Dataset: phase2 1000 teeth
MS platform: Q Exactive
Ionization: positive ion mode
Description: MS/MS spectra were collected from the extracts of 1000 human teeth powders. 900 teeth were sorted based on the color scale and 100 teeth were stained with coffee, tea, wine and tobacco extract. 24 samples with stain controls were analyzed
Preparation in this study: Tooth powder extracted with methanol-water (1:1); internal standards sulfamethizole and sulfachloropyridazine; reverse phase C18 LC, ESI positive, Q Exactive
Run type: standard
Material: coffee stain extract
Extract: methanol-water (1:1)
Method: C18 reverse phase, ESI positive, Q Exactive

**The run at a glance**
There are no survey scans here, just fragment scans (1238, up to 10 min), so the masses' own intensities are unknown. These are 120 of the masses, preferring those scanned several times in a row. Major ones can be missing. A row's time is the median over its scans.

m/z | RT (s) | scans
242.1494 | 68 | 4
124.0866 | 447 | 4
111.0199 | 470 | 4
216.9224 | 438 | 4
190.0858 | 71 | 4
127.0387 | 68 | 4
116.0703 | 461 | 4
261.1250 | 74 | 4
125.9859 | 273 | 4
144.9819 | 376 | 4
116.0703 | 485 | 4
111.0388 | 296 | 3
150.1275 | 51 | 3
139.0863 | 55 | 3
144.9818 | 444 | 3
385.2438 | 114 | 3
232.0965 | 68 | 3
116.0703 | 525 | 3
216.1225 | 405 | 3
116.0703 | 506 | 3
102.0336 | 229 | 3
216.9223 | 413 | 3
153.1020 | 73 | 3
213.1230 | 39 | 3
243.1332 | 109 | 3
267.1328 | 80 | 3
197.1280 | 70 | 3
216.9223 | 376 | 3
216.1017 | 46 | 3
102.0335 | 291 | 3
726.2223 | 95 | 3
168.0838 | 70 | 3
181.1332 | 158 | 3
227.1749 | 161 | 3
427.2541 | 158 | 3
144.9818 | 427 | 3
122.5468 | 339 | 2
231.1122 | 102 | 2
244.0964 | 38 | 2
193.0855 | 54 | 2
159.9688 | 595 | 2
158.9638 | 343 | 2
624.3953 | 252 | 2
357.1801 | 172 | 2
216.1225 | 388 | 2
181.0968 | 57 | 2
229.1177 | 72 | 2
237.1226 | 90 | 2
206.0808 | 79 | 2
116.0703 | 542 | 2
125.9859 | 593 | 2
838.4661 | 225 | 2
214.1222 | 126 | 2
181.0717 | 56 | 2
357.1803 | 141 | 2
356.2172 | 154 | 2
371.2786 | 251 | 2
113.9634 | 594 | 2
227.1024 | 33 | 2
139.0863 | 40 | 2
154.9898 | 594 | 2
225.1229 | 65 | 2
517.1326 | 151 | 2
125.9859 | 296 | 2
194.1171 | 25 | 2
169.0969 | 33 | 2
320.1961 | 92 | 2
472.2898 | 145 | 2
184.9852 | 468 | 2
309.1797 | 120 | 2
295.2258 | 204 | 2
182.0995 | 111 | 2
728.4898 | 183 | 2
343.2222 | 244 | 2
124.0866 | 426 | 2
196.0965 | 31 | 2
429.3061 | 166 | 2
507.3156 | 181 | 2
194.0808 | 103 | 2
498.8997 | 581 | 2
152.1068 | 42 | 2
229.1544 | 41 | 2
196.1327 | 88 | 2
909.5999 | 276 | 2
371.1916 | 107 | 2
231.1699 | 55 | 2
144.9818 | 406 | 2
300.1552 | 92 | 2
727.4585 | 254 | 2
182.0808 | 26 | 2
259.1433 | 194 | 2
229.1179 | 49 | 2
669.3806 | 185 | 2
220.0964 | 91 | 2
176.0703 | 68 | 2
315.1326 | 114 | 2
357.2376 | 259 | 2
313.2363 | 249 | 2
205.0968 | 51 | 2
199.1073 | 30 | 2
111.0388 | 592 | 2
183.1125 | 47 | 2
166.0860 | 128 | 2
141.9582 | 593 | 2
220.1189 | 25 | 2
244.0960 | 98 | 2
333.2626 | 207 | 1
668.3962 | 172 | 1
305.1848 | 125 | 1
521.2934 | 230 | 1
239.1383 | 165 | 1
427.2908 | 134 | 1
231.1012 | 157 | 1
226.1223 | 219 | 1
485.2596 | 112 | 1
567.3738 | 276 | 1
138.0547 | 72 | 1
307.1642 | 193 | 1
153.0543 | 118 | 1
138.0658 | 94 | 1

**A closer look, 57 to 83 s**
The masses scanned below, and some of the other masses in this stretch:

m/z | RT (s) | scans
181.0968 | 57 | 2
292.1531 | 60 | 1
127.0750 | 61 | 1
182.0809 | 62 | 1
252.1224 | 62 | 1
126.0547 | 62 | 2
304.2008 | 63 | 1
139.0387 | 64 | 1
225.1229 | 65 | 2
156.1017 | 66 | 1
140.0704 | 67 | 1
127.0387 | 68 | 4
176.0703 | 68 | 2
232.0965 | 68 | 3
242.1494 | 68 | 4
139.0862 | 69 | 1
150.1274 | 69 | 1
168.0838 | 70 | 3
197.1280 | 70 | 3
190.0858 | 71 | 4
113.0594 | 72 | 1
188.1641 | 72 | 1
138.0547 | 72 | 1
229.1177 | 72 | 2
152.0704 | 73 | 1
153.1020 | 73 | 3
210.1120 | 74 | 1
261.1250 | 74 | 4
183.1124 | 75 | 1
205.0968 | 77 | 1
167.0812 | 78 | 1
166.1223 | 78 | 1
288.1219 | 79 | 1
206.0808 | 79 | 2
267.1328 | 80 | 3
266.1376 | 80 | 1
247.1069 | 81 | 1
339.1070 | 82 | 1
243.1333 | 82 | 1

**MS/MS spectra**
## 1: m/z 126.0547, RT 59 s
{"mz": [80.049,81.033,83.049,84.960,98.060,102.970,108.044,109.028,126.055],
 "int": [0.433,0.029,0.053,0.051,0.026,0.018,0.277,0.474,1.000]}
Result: Likely formula C6H7NO2 ([M+H]+, ion C6H8NO2+). Estimated probability 0.91.
Chance of each structure for C6H7NO2 [M+H]+:
4-aminobenzene-1,3-diol, Nc1ccc(O)cc1O (8%)
4-Aminocatechol, Nc1ccc(O)c(O)c1 (8%)
3-aminobenzene-1,2-diol, Nc1cccc(O)c1O (7%)
2-aminobenzene-1,3-diol, Nc1c(O)cccc1O (5%)
aminohydroquinone, Nc1cc(O)ccc1O (4%)
other (68%)
Peak formulas, by exact mass:
m/z 80.049 C5H6N+ (loss of CH2O2)
m/z 81.033 C5H5O+ (loss of CH3NO)
m/z 83.049 C5H7O+ (loss of HNCO)
m/z 98.060 C5H8NO+ (loss of CO)
m/z 108.044 C6H6NO+ (loss of H2O)
m/z 109.028 C6H5O2+ (loss of NH3)
m/z 126.055 C6H8NO2+ (precursor)

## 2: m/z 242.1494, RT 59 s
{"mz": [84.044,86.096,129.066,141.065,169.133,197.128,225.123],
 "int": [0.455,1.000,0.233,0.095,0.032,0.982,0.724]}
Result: Tentatively CC(C)CC1NC(=O)C(CCC(N)=O)NC1=O or a related isomer (C11H19N3O3, [M+H]+). Estimated probability 0.64. Class: Carboxylic acids and derivatives.
Peak formulas, by exact mass:
m/z 84.044 C4H6NO+ (loss of C7H14N2O2)
m/z 86.096 C5H12N+ (loss of C6H8N2O3)
m/z 129.066 C5H9N2O2+ (loss of C6H11NO)
m/z 141.065 C6H9N2O2+ (loss of C5H11NO)
m/z 197.128 C10H17N2O2+ (loss of CH3NO)
m/z 225.123 C11H17N2O3+ (loss of NH3)

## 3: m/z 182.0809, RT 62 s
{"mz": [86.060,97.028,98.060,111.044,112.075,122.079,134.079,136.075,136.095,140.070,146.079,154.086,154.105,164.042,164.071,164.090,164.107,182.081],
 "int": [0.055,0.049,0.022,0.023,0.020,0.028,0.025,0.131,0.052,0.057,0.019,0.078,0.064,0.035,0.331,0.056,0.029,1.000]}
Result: The ion is C9H12NO3+. Estimated probability 1.00.
Peak formulas, by exact mass:
m/z 86.060 C4H8NO+ (loss of C5H4O2)
m/z 97.028 C5H5O2+ (loss of C4H7NO)
m/z 98.060 C5H8NO+ (loss of C4H4O2)
m/z 111.044 C6H7O2+ (loss of C3H5NO)
m/z 112.075 C6H10NO+ (loss of C3H2O2)
m/z 136.075 C8H10NO+ (loss of CH2O2)
m/z 140.070 C7H10NO2+ (loss of C2H2O)
m/z 154.086 C8H12NO2+ (loss of CO)
m/z 164.071 C9H10NO2+ (loss of H2O)
m/z 182.081 C9H12NO3+ (precursor)

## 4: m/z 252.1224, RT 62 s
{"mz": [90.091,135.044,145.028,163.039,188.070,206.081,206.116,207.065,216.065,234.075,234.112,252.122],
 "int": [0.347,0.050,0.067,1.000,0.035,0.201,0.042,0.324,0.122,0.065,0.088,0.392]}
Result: Likely formula C13H17NO4 ([M+H]+, ion C13H18NO4+). Estimated probability 0.98. Class: Cinnamic acids and derivatives.
Peak formulas, by exact mass:
m/z 90.091 C4H12NO+ (loss of C9H6O3)
m/z 135.044 C8H7O2+ (loss of C5H11NO2)
m/z 163.039 C9H7O3+ (loss of C4H11NO)
m/z 206.081 C11H12NO3+ (loss of C2H6O)
m/z 206.116 C12H16NO2+ (loss of CH2O2)
m/z 207.065 C11H11O4+ (loss of C2H7N)
m/z 234.112 C13H16NO3+ (loss of H2O)
m/z 252.122 C13H18NO4+ (precursor)

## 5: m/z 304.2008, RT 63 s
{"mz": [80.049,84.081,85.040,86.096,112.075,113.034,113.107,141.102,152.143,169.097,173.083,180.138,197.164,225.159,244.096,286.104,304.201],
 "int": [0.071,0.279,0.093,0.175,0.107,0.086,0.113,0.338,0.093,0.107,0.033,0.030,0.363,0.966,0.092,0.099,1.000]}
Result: Ion formula probably C17H26N3O2+. Another ion of the same compound would help confirm this. Estimated probability 0.60.
Peak formulas, by exact mass:
m/z 80.049 C5H6N+
m/z 84.081 C5H10N+
m/z 85.040 C3H5N2O+
m/z 86.096 C5H12N+
m/z 112.075 C6H10NO+ (loss of C11H16N2O)
m/z 113.034 C4H5N2O2+ (loss of C13H21N)
m/z 113.107 C6H13N2+ (loss of C11H13NO2)
m/z 141.102 C7H13N2O+ (loss of C10H13NO)
m/z 152.143 C10H18N+ (loss of C7H8N2O2)
m/z 169.097 C8H13N2O2+ (loss of C9H13N)
m/z 197.164 C11H21N2O+ (loss of C6H5NO)
m/z 225.159 C12H21N2O2+ (loss of C5H5N)
m/z 304.201 C17H26N3O2+ (precursor)

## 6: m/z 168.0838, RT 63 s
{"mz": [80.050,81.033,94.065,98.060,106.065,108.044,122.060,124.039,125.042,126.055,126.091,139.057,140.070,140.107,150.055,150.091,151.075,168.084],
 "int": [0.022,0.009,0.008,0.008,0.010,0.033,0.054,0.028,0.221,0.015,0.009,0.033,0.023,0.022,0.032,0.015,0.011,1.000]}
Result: Ion formula probably C9H14NS+. Estimated probability 0.84.
Peak formulas, by exact mass:
m/z 80.050 C5H6N+ (loss of C4H8S)
m/z 106.065 C7H8N+ (loss of C2H6S)
m/z 125.042 C7H9S+ (loss of C2H5N)
m/z 139.057 C8H11S+ (loss of CH3N)
m/z 168.084 C9H14NS+ (precursor)

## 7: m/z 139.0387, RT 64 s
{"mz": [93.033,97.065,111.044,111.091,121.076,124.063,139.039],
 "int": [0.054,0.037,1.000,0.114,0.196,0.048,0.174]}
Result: Likely formula C7H6O3 ([M+H]+, ion C7H7O3+). Estimated probability 0.91.
Chance of each structure for C7H6O3 [M+H]+:
2,3-Dihydroxybenzaldehyde, O=Cc1cccc(O)c1O (21%)
Salicylic acid, O=C(O)c1ccccc1O (9%)
2,5-Dihydroxybenzaldehyde, O=Cc1cc(O)ccc1O (5%)
other (65%)
Peak formulas, by exact mass:
m/z 93.033 C6H5O+ (loss of CH2O2)
m/z 111.044 C6H7O2+ (loss of CO)
m/z 139.039 C7H7O3+ (precursor)

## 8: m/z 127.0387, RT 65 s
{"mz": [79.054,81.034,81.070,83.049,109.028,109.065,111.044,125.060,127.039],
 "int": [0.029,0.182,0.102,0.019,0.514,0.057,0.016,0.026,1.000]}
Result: The ion is C6H7O3+. Estimated probability 1.00.
Peak formulas, by exact mass:
m/z 81.034 C5H5O+ (loss of CH2O2)
m/z 109.028 C6H5O2+ (loss of H2O)
m/z 127.039 C6H7O3+ (precursor)

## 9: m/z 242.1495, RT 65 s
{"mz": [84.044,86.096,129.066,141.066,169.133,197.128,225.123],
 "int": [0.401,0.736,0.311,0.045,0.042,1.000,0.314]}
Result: Tentatively CC(C)CC1NC(=O)C(CCC(N)=O)NC1=O or a related isomer (C11H19N3O3, [M+H]+). Estimated probability 0.64. Class: Carboxylic acids and derivatives.
Peak formulas, by exact mass:
m/z 84.044 C4H6NO+ (loss of C7H14N2O2)
m/z 86.096 C5H12N+ (loss of C6H8N2O3)
m/z 129.066 C5H9N2O2+ (loss of C6H11NO)
m/z 141.066 C6H9N2O2+ (loss of C5H11NO)
m/z 169.133 C9H17N2O+ (loss of C2H3NO2)
m/z 197.128 C10H17N2O2+ (loss of CH3NO)
m/z 225.123 C11H17N2O3+ (loss of NH3)

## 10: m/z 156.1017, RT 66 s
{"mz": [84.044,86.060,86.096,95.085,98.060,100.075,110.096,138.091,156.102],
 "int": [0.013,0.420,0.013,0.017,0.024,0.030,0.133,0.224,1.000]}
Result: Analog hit: 5-aminolevulinic acid | NCC(=O)CCC(=O)O | [M+H-H2O]+ | delta +42.0470 | +C3H6. Ion formula C8H14NO2+. Treat the relationship as a lead only.
Peak formulas, by exact mass:
m/z 84.044 C4H6NO+ (loss of C4H8O)
m/z 86.060 C4H8NO+ (loss of C4H6O)
m/z 95.085 C7H11+ (loss of CH3NO2)
m/z 110.096 C7H12N+ (loss of CH2O2)
m/z 138.091 C8H12NO+ (loss of H2O)
m/z 156.102 C8H14NO2+ (precursor)

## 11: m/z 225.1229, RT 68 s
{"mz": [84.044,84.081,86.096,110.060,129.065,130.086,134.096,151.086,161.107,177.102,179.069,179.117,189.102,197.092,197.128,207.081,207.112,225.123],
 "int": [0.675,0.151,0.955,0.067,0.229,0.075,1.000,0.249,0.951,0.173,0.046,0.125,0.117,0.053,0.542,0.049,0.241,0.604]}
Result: Comes out with scan 2, and together they fit one molecule, C11H19N3O3, as [M+H]+ there and [M+H-NH3]+ here. So this ion is probably C11H17N2O3+.
Peak formulas, by exact mass:
m/z 84.044 C4H6NO+ (loss of C7H11NO2)
m/z 84.081 C5H10N+ (loss of C6H7NO3)
m/z 86.096 C5H12N+ (loss of C6H5NO3)
m/z 110.060 C6H8NO+ (loss of C5H9NO2)
m/z 129.065 C5H9N2O2+ (loss of C6H8O)
m/z 130.086 C6H12NO2+ (loss of C5H5NO)
m/z 134.096 C9H12N+ (loss of C2H5NO3)
m/z 151.086 C8H11N2O+ (loss of C3H6O2)
m/z 161.107 C10H13N2+ (loss of CH2O2 + H2O)
m/z 177.102 C10H13N2O+ (loss of CH4O2)
m/z 179.069 C10H11O3+ (loss of CH6N2)
m/z 179.117 C10H15N2O+ (loss of CH2O2)
m/z 189.102 C11H13N2O+ (loss of 2 H2O)
m/z 197.092 C9H13N2O3+ (loss of C2H4)
m/z 197.128 C10H17N2O2+ (loss of CO)
m/z 207.112 C11H15N2O2+ (loss of H2O)
m/z 225.123 C11H17N2O3+ (precursor)

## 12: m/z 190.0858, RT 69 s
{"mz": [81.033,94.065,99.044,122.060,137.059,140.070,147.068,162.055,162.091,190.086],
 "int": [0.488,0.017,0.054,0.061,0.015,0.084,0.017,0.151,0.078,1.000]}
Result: The ion is C11H12NO2+. Estimated probability 0.99.
Peak formulas, by exact mass:
m/z 81.033 C5H5O+ (loss of C6H7NO)
m/z 99.044 C5H7O2+ (loss of C6H5N)
m/z 122.060 C7H8NO+ (loss of C4H4O)
m/z 140.070 C7H10NO2+ (loss of C4H2)
m/z 162.055 C9H8NO2+ (loss of C2H4)
m/z 162.091 C10H12NO+ (loss of CO)
m/z 190.086 C11H12NO2+ (precursor)

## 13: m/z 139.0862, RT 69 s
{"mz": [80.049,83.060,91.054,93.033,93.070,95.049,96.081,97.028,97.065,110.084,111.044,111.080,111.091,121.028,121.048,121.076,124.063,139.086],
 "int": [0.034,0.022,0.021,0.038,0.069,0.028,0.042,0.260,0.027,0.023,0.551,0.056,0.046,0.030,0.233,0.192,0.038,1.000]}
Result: Likely formula C7H10N2O ([M+H]+, ion C7H11N2O+).

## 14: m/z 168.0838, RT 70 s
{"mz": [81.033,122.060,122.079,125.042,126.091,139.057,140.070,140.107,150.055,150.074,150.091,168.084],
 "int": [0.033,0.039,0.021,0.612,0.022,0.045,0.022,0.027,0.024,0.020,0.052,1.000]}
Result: Ion formula probably C9H14NS+. Estimated probability 0.84.
Peak formulas, by exact mass:
m/z 125.042 C7H9S+ (loss of C2H5N)
m/z 139.057 C8H11S+ (loss of CH3N)
m/z 168.084 C9H14NS+ (precursor)

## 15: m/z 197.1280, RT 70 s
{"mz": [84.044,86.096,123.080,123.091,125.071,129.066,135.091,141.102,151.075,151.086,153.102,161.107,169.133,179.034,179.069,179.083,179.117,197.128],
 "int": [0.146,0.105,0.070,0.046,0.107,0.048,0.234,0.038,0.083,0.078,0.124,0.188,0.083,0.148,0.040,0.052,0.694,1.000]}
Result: The ion is C10H17N2O2+. Estimated probability 0.99.
Peak formulas, by exact mass:
m/z 84.044 C4H6NO+ (loss of C6H11NO)
m/z 86.096 C5H12N+ (loss of C5H5NO2)
m/z 123.080 C8H11O+ (loss of C2H6N2O)
m/z 123.091 C7H11N2+ (loss of C3H6O2)
m/z 125.071 C6H9N2O+ (loss of C4H8O)
m/z 129.066 C5H9N2O2+ (loss of C5H8)
m/z 135.091 C8H11N2+ (loss of C2H6O2)
m/z 141.102 C7H13N2O+ (loss of C3H4O)
m/z 151.075 C9H11O2+ (loss of CH6N2)
m/z 151.086 C8H11N2O+ (loss of C2H6O)
m/z 153.102 C8H13N2O+ (loss of C2H4O)
m/z 161.107 C10H13N2+ (loss of 2 H2O)
m/z 169.133 C9H17N2O+ (loss of CO)
m/z 179.117 C10H15N2O+ (loss of H2O)
m/z 197.128 C10H17N2O2+ (precursor)

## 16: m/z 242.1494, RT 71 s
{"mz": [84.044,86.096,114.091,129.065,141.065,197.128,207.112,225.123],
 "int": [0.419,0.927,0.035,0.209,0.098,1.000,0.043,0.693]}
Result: Tentatively CC(C)CC1NC(=O)C(CCC(N)=O)NC1=O or a related isomer (C11H19N3O3, [M+H]+). Estimated probability 0.64. Class: Carboxylic acids and derivatives.
Peak formulas, by exact mass:
m/z 84.044 C4H6NO+ (loss of C7H14N2O2)
m/z 86.096 C5H12N+ (loss of C6H8N2O3)
m/z 129.065 C5H9N2O2+ (loss of C6H11NO)
m/z 141.065 C6H9N2O2+ (loss of C5H11NO)
m/z 197.128 C10H17N2O2+ (loss of CH3NO)
m/z 207.112 C11H15N2O2+ (loss of H2O + NH3)
m/z 225.123 C11H17N2O3+ (loss of NH3)

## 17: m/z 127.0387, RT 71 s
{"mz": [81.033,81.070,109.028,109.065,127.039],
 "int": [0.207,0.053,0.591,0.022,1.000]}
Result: The ion is C6H7O3+. Estimated probability 1.00.
Peak formulas, by exact mass:
m/z 81.033 C5H5O+ (loss of CH2O2)
m/z 109.028 C6H5O2+ (loss of H2O)
m/z 127.039 C6H7O3+ (precursor)

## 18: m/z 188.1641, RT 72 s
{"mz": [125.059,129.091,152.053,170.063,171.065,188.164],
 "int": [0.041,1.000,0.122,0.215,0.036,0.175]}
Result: Likely formula C10H22NO2 ([M]+, ion C10H22NO2+). Estimated probability 0.83. Class: Organonitrogen compounds.
Chance of each structure for C10H22NO2 [M]+:
trimethyl(2-pentanoyloxyethyl)azanium, CCCCC(=O)OCC[N+](C)(C)C (18%)
trimethyl-[2-(3-methylbutanoyloxy)ethyl]azanium, CC(C)CC(=O)OCC[N+](C)(C)C (16%)
other (66%)
Peak formulas, by exact mass:
m/z 129.091 C7H13O2+ (loss of C3H9N)
m/z 188.164 C10H22NO2+ (precursor)

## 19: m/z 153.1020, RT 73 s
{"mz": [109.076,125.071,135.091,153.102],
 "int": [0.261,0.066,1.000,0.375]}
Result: The ion is C8H13N2O+. Estimated probability 0.95.
Peak formulas, by exact mass:
m/z 109.076 C6H9N2+ (loss of C2H4O)
m/z 125.071 C6H9N2O+ (loss of C2H4)
m/z 135.091 C8H11N2+ (loss of H2O)
m/z 153.102 C8H13N2O+ (precursor)

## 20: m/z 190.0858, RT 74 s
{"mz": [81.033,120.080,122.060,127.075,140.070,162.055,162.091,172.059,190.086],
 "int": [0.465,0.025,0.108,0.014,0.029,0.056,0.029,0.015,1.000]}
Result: The ion is C11H12NO2+. Estimated probability 0.99.
Peak formulas, by exact mass:
m/z 81.033 C5H5O+ (loss of C6H7NO)
m/z 120.080 C8H10N+ (loss of C3H2O2)
m/z 122.060 C7H8NO+ (loss of C4H4O)
m/z 140.070 C7H10NO2+ (loss of C4H2)
m/z 162.055 C9H8NO2+ (loss of C2H4)
m/z 162.091 C10H12NO+ (loss of CO)
m/z 190.086 C11H12NO2+ (precursor)

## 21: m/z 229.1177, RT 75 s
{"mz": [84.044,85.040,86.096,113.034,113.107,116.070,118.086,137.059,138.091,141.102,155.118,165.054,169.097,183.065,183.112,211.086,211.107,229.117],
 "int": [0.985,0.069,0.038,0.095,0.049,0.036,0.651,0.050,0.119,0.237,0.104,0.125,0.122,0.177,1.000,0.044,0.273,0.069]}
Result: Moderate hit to Pyroglutamylvaline, CC(C)C(NC(=O)C1CCC(=O)N1)C(=O)O; C10H16N2O4 as [M+H]+. The formula is firmer than the structure. (Carboxylic acids and derivatives).
Peak formulas, by exact mass:
m/z 84.044 C4H6NO+ (loss of C6H11NO3)
m/z 86.096 C5H12N+ (loss of C5H5NO4)
m/z 116.070 C5H10NO2+ (loss of C5H7NO2)
m/z 118.086 C5H12NO2+ (loss of C5H5NO2)
m/z 138.091 C8H12NO+ (loss of C2H5NO3)
m/z 155.118 C8H15N2O+ (loss of C2H2O3)
m/z 183.112 C9H15N2O2+ (loss of CH2O2)
m/z 211.107 C10H15N2O3+ (loss of H2O)
m/z 229.117 C10H17N2O4+ (precursor)

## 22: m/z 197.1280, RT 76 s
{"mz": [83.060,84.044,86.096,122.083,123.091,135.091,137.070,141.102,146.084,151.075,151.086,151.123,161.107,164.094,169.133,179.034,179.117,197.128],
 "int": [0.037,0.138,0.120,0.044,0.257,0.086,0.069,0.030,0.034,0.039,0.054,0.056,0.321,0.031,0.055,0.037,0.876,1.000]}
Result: The ion is C10H17N2O2+. Estimated probability 1.00.
Peak formulas, by exact mass:
m/z 83.060 C4H7N2+ (loss of C6H10O2)
m/z 84.044 C4H6NO+ (loss of C6H11NO)
m/z 86.096 C5H12N+ (loss of C5H5NO2)
m/z 123.091 C7H11N2+ (loss of C3H6O2)
m/z 135.091 C8H11N2+ (loss of C2H6O2)
m/z 137.070 C7H9N2O+ (loss of C3H8O)
m/z 151.075 C9H11O2+ (loss of CH6N2)
m/z 151.086 C8H11N2O+ (loss of C2H6O)
m/z 151.123 C9H15N2+ (loss of CH2O2)
m/z 161.107 C10H13N2+ (loss of 2 H2O)
m/z 169.133 C9H17N2O+ (loss of CO)
m/z 179.117 C10H15N2O+ (loss of H2O)
m/z 197.128 C10H17N2O2+ (precursor)

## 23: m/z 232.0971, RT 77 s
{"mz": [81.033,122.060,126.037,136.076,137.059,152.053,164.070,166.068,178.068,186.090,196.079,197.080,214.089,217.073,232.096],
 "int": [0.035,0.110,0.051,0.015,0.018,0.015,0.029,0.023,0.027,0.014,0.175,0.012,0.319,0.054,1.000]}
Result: Ion formula probably C13H14NO3+.

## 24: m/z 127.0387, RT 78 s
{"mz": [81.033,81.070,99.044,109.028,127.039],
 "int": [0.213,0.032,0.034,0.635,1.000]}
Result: The ion is C6H7O3+. Estimated probability 1.00.
Peak formulas, by exact mass:
m/z 81.033 C5H5O+ (loss of CH2O2)
m/z 99.044 C5H7O2+ (loss of CO)
m/z 109.028 C6H5O2+ (loss of H2O)
m/z 127.039 C6H7O3+ (precursor)

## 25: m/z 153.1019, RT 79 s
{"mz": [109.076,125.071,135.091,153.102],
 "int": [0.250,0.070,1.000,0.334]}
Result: The ion is C8H13N2O+. Estimated probability 0.95.
Peak formulas, by exact mass:
m/z 109.076 C6H9N2+ (loss of C2H4O)
m/z 125.071 C6H9N2O+ (loss of C2H4)
m/z 135.091 C8H11N2+ (loss of H2O)
m/z 153.102 C8H13N2O+ (precursor)

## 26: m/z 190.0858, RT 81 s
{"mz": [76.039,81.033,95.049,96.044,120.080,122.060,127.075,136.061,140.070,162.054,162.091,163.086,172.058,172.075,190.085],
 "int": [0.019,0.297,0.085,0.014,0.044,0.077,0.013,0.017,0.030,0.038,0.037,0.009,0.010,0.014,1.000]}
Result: The ion is C11H12NO2+. Estimated probability 0.99.
Peak formulas, by exact mass:
m/z 76.039 C2H6NO2+ (loss of C9H6)
m/z 81.033 C5H5O+ (loss of C6H7NO)
m/z 95.049 C6H7O+ (loss of C5H5NO)
m/z 96.044 C5H6NO+ (loss of C6H6O)
m/z 120.080 C8H10N+ (loss of C3H2O2)
m/z 122.060 C7H8NO+ (loss of C4H4O)
m/z 140.070 C7H10NO2+ (loss of C4H2)
m/z 162.054 C9H8NO2+ (loss of C2H4)
m/z 162.091 C10H12NO+ (loss of CO)
m/z 172.075 C11H10NO+ (loss of H2O)
m/z 190.085 C11H12NO2+ (precursor)

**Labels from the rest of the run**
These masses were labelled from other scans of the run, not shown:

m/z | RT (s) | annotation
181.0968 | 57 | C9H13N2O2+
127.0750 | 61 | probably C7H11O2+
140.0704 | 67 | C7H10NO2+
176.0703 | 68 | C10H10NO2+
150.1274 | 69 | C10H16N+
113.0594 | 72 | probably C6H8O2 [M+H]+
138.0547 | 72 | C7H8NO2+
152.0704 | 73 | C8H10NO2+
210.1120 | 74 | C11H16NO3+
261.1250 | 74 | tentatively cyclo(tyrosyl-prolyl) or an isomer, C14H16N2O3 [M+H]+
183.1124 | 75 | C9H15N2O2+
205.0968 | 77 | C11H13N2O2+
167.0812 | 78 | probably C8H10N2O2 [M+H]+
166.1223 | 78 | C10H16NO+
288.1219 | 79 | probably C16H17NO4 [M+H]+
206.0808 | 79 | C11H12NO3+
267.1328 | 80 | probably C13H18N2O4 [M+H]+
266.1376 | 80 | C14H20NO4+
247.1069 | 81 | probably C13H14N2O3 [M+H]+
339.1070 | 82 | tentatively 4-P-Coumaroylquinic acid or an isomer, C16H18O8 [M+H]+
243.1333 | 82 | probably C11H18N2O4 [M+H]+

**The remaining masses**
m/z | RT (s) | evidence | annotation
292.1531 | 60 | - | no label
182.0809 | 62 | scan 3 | C9H12NO3+
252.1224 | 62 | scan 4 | probably C13H17NO4 [M+H]+
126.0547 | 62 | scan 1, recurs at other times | probably C6H7NO2 [M+H]+ (perhaps background, or a peak's tail)
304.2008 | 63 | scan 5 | tentatively C17H26N3O2+
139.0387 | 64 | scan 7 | probably C7H6O3 [M+H]+
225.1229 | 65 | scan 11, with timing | probably [M+H-NH3]+ of the molecule that gives 242.1494 (tentatively CC(C)CC1NC(=O)C(CCC(N)=O)NC1=O or an isomer)
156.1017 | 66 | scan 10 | C8H14NO2+
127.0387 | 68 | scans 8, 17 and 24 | C6H7O3+
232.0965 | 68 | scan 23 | tentatively C13H14NO3+
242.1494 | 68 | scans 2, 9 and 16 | tentatively CC(C)CC1NC(=O)C(CCC(N)=O)NC1=O or an isomer, C11H19N3O3 [M+H]+
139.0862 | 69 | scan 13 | probably C7H10N2O [M+H]+
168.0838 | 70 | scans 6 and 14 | tentatively C9H14NS+
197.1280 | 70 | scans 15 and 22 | C10H17N2O2+
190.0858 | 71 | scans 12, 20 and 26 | C11H12NO2+
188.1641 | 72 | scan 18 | probably C10H22NO2 [M]+
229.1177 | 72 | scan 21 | tentatively Pyroglutamylvaline or an isomer, C10H16N2O4 [M+H]+
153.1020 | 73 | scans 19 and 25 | C8H13N2O+

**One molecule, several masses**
- At 68 s, 2 masses probably come from one molecule, tentatively CC(C)CC1NC(=O)C(CCC(N)=O)NC1=O or an isomer (C11H19N3O3): 242.1494 [M+H]+ and 225.1229 [M+H-NH3]+.